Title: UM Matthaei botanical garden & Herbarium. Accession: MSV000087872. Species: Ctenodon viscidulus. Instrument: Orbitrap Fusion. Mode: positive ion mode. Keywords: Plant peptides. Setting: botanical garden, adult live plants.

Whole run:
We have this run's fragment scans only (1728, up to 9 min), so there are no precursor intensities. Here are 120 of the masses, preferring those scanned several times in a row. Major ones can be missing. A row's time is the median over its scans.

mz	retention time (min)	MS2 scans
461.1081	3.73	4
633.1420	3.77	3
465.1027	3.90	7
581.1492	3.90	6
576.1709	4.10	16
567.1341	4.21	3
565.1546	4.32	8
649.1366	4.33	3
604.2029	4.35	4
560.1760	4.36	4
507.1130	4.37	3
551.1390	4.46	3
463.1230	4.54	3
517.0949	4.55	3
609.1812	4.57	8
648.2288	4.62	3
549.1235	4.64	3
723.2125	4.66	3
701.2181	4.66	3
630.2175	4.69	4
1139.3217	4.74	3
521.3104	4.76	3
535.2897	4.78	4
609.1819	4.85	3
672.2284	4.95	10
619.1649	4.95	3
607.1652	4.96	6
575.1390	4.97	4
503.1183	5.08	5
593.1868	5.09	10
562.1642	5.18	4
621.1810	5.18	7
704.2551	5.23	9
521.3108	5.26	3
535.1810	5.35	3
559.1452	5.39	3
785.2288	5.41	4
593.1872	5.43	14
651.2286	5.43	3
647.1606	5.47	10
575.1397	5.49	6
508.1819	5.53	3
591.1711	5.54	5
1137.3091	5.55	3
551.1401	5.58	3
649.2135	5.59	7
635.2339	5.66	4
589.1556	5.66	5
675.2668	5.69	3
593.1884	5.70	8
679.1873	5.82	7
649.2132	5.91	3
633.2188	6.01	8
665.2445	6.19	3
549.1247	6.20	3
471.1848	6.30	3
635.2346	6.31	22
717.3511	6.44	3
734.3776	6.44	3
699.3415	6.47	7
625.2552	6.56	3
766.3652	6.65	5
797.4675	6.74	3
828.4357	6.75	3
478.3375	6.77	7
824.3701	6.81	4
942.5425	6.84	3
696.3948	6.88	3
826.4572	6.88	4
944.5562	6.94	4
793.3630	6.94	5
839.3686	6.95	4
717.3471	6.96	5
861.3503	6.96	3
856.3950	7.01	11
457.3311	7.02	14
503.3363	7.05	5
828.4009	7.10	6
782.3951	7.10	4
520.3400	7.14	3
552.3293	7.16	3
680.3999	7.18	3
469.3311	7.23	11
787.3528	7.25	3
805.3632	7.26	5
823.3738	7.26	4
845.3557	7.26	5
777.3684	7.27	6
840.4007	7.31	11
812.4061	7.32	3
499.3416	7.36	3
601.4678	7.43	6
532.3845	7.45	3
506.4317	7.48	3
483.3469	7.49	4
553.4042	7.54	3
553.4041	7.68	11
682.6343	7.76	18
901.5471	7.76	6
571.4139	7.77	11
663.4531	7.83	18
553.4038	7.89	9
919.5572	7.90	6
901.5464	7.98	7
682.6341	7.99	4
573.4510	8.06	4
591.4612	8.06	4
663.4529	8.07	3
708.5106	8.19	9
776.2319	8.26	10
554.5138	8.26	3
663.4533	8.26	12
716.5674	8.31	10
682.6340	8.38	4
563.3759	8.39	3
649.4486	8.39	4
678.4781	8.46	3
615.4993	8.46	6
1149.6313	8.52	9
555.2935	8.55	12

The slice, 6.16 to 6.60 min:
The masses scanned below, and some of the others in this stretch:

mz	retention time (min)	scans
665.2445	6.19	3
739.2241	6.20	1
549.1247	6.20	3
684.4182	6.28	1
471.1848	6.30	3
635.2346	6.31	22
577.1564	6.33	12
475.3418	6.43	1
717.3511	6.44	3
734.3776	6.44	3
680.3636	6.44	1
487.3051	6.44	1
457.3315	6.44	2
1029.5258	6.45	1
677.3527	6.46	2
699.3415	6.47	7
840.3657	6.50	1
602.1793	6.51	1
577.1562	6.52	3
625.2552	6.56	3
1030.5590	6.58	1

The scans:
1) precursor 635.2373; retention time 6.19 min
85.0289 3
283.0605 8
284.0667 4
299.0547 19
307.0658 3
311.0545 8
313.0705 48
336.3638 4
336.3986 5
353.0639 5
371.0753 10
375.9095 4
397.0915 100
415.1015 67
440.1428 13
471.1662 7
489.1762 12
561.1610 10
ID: C31H39O14+; most likely C31H38O14 as [M+H]+. No structure assigned. Estimated probability 0.91.
Annotated peaks: 283.0605 = C16H11O5+; 299.0547 = C16H11O6+; 311.0545 = C17H11O6+; 313.0705 = C17H13O6+; 371.0753 = C19H15O8+; 397.0915 = C21H17O8+; 415.1015 = C21H19O9+; 471.1662 = C25H27O9+; 489.1762 = C25H29O10+; 561.1610 = C27H29O13+ (loss of C4H10O)

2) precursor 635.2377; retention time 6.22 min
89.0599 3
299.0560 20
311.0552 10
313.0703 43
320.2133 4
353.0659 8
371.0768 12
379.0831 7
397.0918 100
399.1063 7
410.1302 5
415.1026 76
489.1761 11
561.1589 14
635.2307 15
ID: C31H39O14+; most likely C31H38O14 as [M+H]+. No structure assigned. Estimated probability 0.92.
Annotated peaks: 299.0560 = C16H11O6+; 311.0552 = C17H11O6+; 313.0703 = C17H13O6+; 353.0659 = C19H13O7+; 371.0768 = C19H15O8+; 397.0918 = C21H17O8+; 399.1063 = C21H19O8+; 415.1026 = C21H19O9+; 489.1761 = C25H29O10+; 561.1589 = C27H29O13+ (loss of C4H10O); 635.2307 = precursor

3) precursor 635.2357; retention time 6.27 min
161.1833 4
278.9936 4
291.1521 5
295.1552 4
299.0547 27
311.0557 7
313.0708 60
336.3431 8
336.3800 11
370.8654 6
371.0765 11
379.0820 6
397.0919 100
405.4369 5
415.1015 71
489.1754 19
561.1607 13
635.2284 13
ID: C31H39O14+; most likely C31H38O14 as [M+H]+. No structure assigned. Estimated probability 0.91.
Annotated peaks: 295.1552 = C16H23O5+; 299.0547 = C16H11O6+; 311.0557 = C17H11O6+; 313.0708 = C17H13O6+; 371.0765 = C19H15O8+; 397.0919 = C21H17O8+; 415.1015 = C21H19O9+; 489.1754 = C25H29O10+; 561.1607 = C27H29O13+ (loss of C4H10O); 635.2284 = precursor

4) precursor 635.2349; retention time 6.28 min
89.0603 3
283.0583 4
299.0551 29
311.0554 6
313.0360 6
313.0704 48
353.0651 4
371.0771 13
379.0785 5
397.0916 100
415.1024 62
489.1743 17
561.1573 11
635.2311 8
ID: C31H39O14+; most likely C31H38O14 as [M+H]+. No structure assigned. Estimated probability 0.93.
Annotated peaks: 299.0551 = C16H11O6+; 311.0554 = C17H11O6+; 313.0360 = C16H9O7+; 313.0704 = C17H13O6+; 353.0651 = C19H13O7+; 371.0771 = C19H15O8+; 397.0916 = C21H17O8+; 415.1024 = C21H19O9+; 489.1743 = C25H29O10+; 635.2311 = precursor

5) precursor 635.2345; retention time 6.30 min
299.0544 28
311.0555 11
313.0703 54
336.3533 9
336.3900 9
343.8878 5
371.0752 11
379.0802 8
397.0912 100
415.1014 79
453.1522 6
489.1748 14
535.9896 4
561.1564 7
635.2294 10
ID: C31H39O14+; most likely C31H38O14 as [M+H]+. No structure assigned. Estimated probability 0.92. Class: Flavonoids.
Annotated peaks: 299.0544 = C16H11O6+; 311.0555 = C17H11O6+; 313.0703 = C17H13O6+; 371.0752 = C19H15O8+; 397.0912 = C21H17O8+; 415.1014 = C21H19O9+; 489.1748 = C25H29O10+; 635.2294 = precursor

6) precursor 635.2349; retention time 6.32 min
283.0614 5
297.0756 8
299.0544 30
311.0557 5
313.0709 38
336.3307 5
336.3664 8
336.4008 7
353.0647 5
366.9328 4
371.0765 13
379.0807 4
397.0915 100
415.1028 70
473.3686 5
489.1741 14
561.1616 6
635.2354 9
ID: C31H39O14+; most likely C31H38O14 as [M+H]+. No structure assigned. Estimated probability 0.92. Class: Flavonoids.
Annotated peaks: 283.0614 = C16H11O5+; 297.0756 = C17H13O5+; 299.0544 = C16H11O6+; 311.0557 = C17H11O6+; 313.0709 = C17H13O6+; 353.0647 = C19H13O7+; 371.0765 = C19H15O8+; 397.0915 = C21H17O8+; 415.1028 = C21H19O9+; 489.1741 = C25H29O10+; 561.1616 = C27H29O13+ (loss of C4H10O); 635.2354 = precursor

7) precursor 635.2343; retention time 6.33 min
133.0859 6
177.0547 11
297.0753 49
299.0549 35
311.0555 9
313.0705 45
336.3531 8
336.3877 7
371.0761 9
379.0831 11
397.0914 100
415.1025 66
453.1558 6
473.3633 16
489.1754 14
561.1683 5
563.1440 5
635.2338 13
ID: C31H39O14+; most likely C31H38O14 as [M+H]+. No structure assigned. Estimated probability 0.91.
Annotated peaks: 133.0859 = C6H13O3+; 177.0547 = C10H9O3+; 297.0753 = C17H13O5+; 299.0549 = C16H11O6+; 311.0555 = C17H11O6+; 313.0705 = C17H13O6+; 371.0761 = C19H15O8+; 397.0914 = C21H17O8+; 415.1025 = C21H19O9+; 453.1558 = C25H25O8+; 489.1754 = C25H29O10+; 635.2338 = precursor

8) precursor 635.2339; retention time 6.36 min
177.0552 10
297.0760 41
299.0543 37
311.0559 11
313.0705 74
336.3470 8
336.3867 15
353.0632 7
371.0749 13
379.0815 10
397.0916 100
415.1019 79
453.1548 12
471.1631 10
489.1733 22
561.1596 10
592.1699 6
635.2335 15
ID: C31H39O14+; most likely C31H38O14 as [M+H]+. No structure assigned. Estimated probability 0.91.
Annotated peaks: 177.0552 = C10H9O3+; 297.0760 = C17H13O5+; 299.0543 = C16H11O6+; 311.0559 = C17H11O6+; 313.0705 = C17H13O6+; 371.0749 = C19H15O8+; 397.0916 = C21H17O8+; 415.1019 = C21H19O9+; 453.1548 = C25H25O8+; 471.1631 = C25H27O9+; 561.1596 = C27H29O13+ (loss of C4H10O); 635.2335 = precursor

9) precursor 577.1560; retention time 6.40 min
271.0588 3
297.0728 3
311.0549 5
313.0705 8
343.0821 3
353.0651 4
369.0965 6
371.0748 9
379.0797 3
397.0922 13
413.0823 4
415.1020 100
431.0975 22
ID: C27H29O14+; most likely C27H28O14 as [M+H]+. No structure assigned. Estimated probability 0.72.
Annotated peaks: 311.0549 = C17H11O6+; 313.0705 = C17H13O6+; 353.0651 = C19H13O7+; 369.0965 = C20H17O7+; 371.0748 = C19H15O8+; 397.0922 = C21H17O8+; 415.1020 = C21H19O9+; 431.0975 = C21H19O10+

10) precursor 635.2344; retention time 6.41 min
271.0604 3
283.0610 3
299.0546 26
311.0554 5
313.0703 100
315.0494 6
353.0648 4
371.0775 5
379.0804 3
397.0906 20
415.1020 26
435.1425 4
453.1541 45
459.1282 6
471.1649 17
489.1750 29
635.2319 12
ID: C31H39O14+; most likely C31H38O14 as [M+H]+. No structure assigned. This scan alone may not settle the call. Estimated probability 0.86.
Annotated peaks: 299.0546 = C16H11O6+; 311.0554 = C17H11O6+; 313.0703 = C17H13O6+; 315.0494 = C16H11O7+; 353.0648 = C19H13O7+; 371.0775 = C19H15O8+; 397.0906 = C21H17O8+; 415.1020 = C21H19O9+; 453.1541 = C25H25O8+; 459.1282 = C23H23O10+; 471.1649 = C25H27O9+; 489.1750 = C25H29O10+; 635.2319 = precursor

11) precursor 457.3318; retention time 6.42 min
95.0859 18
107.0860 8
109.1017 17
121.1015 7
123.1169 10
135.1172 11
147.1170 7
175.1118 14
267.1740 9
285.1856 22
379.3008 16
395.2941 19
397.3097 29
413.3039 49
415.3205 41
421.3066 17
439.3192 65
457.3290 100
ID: Ion formula C29H45O4+; adduct and structure open. Estimated probability 0.99.
Annotated peaks: 95.0859 = C7H11+; 107.0860 = C8H11+; 109.1017 = C8H13+; 121.1015 = C9H13+; 123.1169 = C9H15+; 135.1172 = C10H15+; 147.1170 = C11H15+; 175.1118 = C12H15O+; 267.1740 = C19H23O+; 285.1856 = C19H25O2+; 379.3008 = C27H39O+ (loss of C2H6O3); 395.2941 = C27H39O2+ (loss of C2H6O2); 397.3097 = C27H41O2+ (loss of C2H4O2); 413.3039 = C27H41O3+ (loss of C2H4O); 415.3205 = C27H43O3+ (loss of C2H2O); 439.3192 = C29H43O3+ (loss of H2O); 457.3290 = precursor

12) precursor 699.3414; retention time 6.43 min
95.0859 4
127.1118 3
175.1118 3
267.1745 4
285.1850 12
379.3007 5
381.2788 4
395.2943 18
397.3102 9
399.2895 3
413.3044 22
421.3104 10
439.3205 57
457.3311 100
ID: Tentative formulas, best first: C35H55O12S+, score 0.54. The first would be C35H54O12S as [M+H]+. Under C35H55O12S+: fragment formulas: 457.3311 C29H45O4+, 439.3205 C29H43O3+, 421.3104 C29H41O2+, 413.3044 C27H41O3+, 397.3102 C27H41O2+, 395.2943 C27H39O2+, 381.2788 C26H37O2+, 379.3007 C27H39O+, 285.1850 C19H25O2+, 267.1745 C19H23O+. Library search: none.

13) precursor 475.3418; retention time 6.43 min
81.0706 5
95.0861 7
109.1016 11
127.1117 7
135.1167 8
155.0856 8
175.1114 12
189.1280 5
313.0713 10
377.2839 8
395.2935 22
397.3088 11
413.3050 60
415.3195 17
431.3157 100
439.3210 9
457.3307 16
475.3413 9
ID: Tentative composition C29H47O5+. Estimated probability 0.88.
Annotated peaks: 81.0706 = C6H9+; 95.0861 = C7H11+; 109.1016 = C8H13+; 127.1117 = C8H15O+; 135.1167 = C10H15+; 155.0856 = C12H11+; 175.1114 = C12H15O+; 189.1280 = C13H17O+; 377.2839 = C27H37O+; 395.2935 = C27H39O2+; 397.3088 = C27H41O2+ (loss of C2H6O3); 413.3050 = C27H41O3+ (loss of C2H6O2); 415.3195 = C27H43O3+ (loss of C2H4O2); 431.3157 = C27H43O4+ (loss of C2H4O); 439.3210 = C29H43O3+ (loss of 2 H2O); 457.3307 = C29H45O4+ (loss of H2O); 475.3413 = precursor

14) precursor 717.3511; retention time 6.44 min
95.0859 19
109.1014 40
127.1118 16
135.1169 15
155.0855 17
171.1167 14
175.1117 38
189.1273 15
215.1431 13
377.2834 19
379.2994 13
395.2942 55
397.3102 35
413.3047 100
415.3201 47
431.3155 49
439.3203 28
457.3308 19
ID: Small ions: 171.1167 C13H15+, 155.0855 C12H11+, 135.1169 C10H15+, 109.1014 C8H13+, 95.0859 C7H11+. Tentative formulas, best first: C38H53O13+, score 0.16. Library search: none.

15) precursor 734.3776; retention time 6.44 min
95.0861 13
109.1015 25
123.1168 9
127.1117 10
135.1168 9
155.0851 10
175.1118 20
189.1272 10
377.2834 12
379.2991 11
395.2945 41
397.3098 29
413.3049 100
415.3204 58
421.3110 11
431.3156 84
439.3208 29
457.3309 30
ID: Small ions: 155.0851 C12H11+, 135.1168 C10H15+, 123.1168 C9H15+, 109.1015 C8H13+, 95.0861 C7H11+. Tentative formulas, best first: C38H56NO13+, score 0.12. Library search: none.

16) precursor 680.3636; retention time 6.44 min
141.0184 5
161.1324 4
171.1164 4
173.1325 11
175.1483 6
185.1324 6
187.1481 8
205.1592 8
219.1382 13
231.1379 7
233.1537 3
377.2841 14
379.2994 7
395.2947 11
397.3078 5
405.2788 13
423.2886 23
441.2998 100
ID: C35H54NO12+; most likely C35H50O12 as [M+NH4]+. No structure assigned. Estimated probability 0.71.
Annotated peaks: 141.0184 = C6H5O4+; 171.1164 = C13H15+; 173.1325 = C13H17+; 175.1483 = C13H19+; 185.1324 = C14H17+; 187.1481 = C14H19+; 205.1592 = C14H21O+; 219.1382 = C14H19O2+; 231.1379 = C15H19O2+; 377.2841 = C27H37O+; 379.2994 = C27H39O+; 395.2947 = C27H39O2+; 405.2788 = C28H37O2+; 423.2886 = C28H39O3+; 441.2998 = C28H41O4+

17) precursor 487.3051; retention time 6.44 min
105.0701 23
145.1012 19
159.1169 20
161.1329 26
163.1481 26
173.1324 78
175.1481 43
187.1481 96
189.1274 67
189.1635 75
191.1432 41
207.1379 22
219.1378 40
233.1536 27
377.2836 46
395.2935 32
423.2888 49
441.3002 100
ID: Tentative composition C29H43O6+. This scan alone may not settle the call. Estimated probability 0.78.
Annotated peaks: 105.0701 = C8H9+; 145.1012 = C11H13+; 159.1169 = C12H15+; 161.1329 = C12H17+; 163.1481 = C12H19+; 173.1324 = C13H17+; 175.1481 = C13H19+; 187.1481 = C14H19+; 189.1274 = C13H17O+; 189.1635 = C14H21+; 191.1432 = C13H19O+; 207.1379 = C13H19O2+; 219.1378 = C14H19O2+; 233.1536 = C15H21O2+; 377.2836 = C27H37O+; 395.2935 = C27H39O2+ (loss of C2H4O4); 423.2888 = C28H39O3+ (loss of CH2O2 + H2O); 441.3002 = C28H41O4+ (loss of CH2O2)

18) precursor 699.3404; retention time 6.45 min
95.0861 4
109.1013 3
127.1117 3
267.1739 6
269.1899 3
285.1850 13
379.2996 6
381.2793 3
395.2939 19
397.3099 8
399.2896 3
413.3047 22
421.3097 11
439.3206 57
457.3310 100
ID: Tentative formulas, best first: C38H51O12+, score 0.16. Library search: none.

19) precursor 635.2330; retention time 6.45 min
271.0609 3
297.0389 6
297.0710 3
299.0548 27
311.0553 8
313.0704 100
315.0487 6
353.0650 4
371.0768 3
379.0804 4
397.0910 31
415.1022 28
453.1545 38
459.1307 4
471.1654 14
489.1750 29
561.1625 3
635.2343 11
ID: C31H39O14+; most likely C31H38O14 as [M+H]+. No structure assigned. This scan alone may not settle the call. Estimated probability 0.83.
Annotated peaks: 297.0389 = C16H9O6+; 299.0548 = C16H11O6+; 311.0553 = C17H11O6+; 313.0704 = C17H13O6+; 315.0487 = C16H11O7+; 397.0910 = C21H17O8+; 415.1022 = C21H19O9+; 453.1545 = C25H25O8+; 471.1654 = C25H27O9+; 489.1750 = C25H29O10+; 635.2343 = precursor

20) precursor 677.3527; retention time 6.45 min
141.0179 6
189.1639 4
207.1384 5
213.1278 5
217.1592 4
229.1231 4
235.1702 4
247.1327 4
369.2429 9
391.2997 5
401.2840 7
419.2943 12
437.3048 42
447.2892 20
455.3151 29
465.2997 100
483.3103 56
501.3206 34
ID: Ion formula C36H53O12+; adduct and structure open. Estimated probability 0.99.
Annotated peaks: 141.0179 = C6H5O4+; 207.1384 = C13H19O2+; 213.1278 = C15H17O+; 217.1592 = C15H21O+; 229.1231 = C15H17O2+; 369.2429 = C24H33O3+; 391.2997 = C28H39O+; 401.2840 = C29H37O+; 419.2943 = C29H39O2+; 437.3048 = C29H41O3+; 447.2892 = C30H39O3+; 455.3151 = C29H43O4+; 465.2997 = C30H41O4+; 483.3103 = C30H43O5+; 501.3206 = C30H45O6+

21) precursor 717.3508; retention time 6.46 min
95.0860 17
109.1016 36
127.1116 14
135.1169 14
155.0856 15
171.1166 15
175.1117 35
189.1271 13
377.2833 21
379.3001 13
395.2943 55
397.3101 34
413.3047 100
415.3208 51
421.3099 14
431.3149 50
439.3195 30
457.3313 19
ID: Small ions: 171.1166 C13H15+, 155.0856 C12H11+, 135.1169 C10H15+, 109.1016 C8H13+, 95.0860 C7H11+. Tentative formulas, best first: C38H53O13+, score 0.19. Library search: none.

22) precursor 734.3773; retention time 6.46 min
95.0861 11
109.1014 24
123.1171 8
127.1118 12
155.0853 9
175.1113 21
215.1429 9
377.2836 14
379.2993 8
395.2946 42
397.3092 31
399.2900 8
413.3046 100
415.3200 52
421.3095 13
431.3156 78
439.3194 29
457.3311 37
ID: Small ions: 155.0853 C12H11+, 123.1171 C9H15+, 109.1014 C8H13+, 95.0861 C7H11+. Tentative formulas, best first: C38H56NO13+, score 0.14. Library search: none.

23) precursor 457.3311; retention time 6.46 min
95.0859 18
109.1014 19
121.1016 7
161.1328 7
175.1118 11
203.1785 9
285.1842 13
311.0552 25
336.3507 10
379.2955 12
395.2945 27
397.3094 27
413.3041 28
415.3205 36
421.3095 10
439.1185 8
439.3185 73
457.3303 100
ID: Ion formula C29H45O4+; adduct and structure open. Estimated probability 0.99.
Annotated peaks: 95.0859 = C7H11+; 109.1014 = C8H13+; 121.1016 = C9H13+; 161.1328 = C12H17+; 175.1118 = C12H15O+; 285.1842 = C19H25O2+; 395.2945 = C27H39O2+ (loss of C2H6O2); 397.3094 = C27H41O2+ (loss of C2H4O2); 413.3041 = C27H41O3+ (loss of C2H4O); 415.3205 = C27H43O3+ (loss of C2H2O); 421.3095 = C29H41O2+ (loss of 2 H2O); 457.3303 = precursor

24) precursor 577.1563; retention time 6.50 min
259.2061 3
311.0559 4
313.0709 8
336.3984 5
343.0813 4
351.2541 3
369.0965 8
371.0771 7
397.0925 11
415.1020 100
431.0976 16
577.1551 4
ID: C27H29O14+; most likely C27H28O14 as [M+H]+. No structure assigned. Estimated probability 0.71.
Annotated peaks: 313.0709 = C17H13O6+; 343.0813 = C18H15O7+; 369.0965 = C20H17O7+; 371.0771 = C19H15O8+; 397.0925 = C21H17O8+; 415.1020 = C21H19O9+; 431.0976 = C21H19O10+; 577.1551 = precursor

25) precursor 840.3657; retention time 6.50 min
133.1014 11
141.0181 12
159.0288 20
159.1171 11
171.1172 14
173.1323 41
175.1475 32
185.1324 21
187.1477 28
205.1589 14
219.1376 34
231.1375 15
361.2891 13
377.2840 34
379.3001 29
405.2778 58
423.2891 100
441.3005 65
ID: Small ions: 173.1323 C13H17+, 171.1172 C13H15+, 159.1171 C12H15+, 133.1014 C10H13+. Formula: undetermined. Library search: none.

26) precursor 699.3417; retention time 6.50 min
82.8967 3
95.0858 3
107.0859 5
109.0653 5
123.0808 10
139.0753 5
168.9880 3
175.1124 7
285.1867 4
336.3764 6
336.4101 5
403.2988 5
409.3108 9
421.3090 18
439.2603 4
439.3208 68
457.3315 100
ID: Tentative composition C34H52NO14+. What was isolated is the M+1 isotope of that ion. Estimated probability 0.55.

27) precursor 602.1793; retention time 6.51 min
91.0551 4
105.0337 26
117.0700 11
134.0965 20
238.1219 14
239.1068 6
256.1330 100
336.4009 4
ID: Small ions: 134.0965 C9H12N+, 117.0700 C9H9+. Tentative formulas, best first: C34H29NNaO8+, score 0.11. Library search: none.

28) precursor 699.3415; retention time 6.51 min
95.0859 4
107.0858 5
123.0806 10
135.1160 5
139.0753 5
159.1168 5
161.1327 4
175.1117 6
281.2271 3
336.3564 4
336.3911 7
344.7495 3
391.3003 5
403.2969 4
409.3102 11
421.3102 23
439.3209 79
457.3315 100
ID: Tentative composition C34H52NO14+. What was isolated is the M+1 isotope of that ion. Estimated probability 0.61.

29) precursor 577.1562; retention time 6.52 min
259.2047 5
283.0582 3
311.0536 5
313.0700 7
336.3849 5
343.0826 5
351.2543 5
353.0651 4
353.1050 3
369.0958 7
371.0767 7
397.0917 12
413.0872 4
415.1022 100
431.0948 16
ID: C27H29O14+; most likely C27H28O14 as [M+H]+. No structure assigned. Estimated probability 0.72.
Annotated peaks: 313.0700 = C17H13O6+; 343.0826 = C18H15O7+; 353.0651 = C19H13O7+; 369.0958 = C20H17O7+; 371.0767 = C19H15O8+; 397.0917 = C21H17O8+; 415.1022 = C21H19O9+

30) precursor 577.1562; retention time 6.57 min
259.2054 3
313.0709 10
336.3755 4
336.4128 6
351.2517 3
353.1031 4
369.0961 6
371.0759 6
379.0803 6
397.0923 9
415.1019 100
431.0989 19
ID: C27H29O14+; most likely C27H28O14 as [M+H]+. No structure assigned. Estimated probability 0.70. Class: Flavonoids.
Annotated peaks: 313.0709 = C17H13O6+; 369.0961 = C20H17O7+; 371.0759 = C19H15O8+; 379.0803 = C21H15O7+; 397.0923 = C21H17O8+; 415.1019 = C21H19O9+; 431.0989 = C21H19O10+

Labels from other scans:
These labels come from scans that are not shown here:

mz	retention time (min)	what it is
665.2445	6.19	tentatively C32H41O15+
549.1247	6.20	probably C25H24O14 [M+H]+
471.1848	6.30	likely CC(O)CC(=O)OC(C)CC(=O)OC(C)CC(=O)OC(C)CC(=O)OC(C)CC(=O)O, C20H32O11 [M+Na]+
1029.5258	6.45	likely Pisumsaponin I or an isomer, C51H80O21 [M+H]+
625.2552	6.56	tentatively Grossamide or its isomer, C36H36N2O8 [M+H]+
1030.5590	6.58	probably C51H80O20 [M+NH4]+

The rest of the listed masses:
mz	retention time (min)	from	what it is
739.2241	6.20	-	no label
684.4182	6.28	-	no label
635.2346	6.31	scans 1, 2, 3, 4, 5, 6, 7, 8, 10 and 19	probably C31H38O14 [M+H]+
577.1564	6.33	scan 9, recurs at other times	probably C27H28O14 [M+H]+ (perhaps background, or a peak's tail)
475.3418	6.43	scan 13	tentatively C29H47O5+
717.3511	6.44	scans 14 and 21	no label
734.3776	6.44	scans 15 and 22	no label
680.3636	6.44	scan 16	probably C35H50O12 [M+NH4]+
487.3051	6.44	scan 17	tentatively C29H43O6+
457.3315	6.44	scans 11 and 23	C29H45O4+
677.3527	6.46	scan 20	C36H53O12+
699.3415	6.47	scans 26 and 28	perhaps an isotope peak of C34H52NO14+
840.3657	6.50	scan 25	no label
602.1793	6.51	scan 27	no label
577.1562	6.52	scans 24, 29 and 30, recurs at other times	probably C27H28O14 [M+H]+ (perhaps background, or a peak's tail)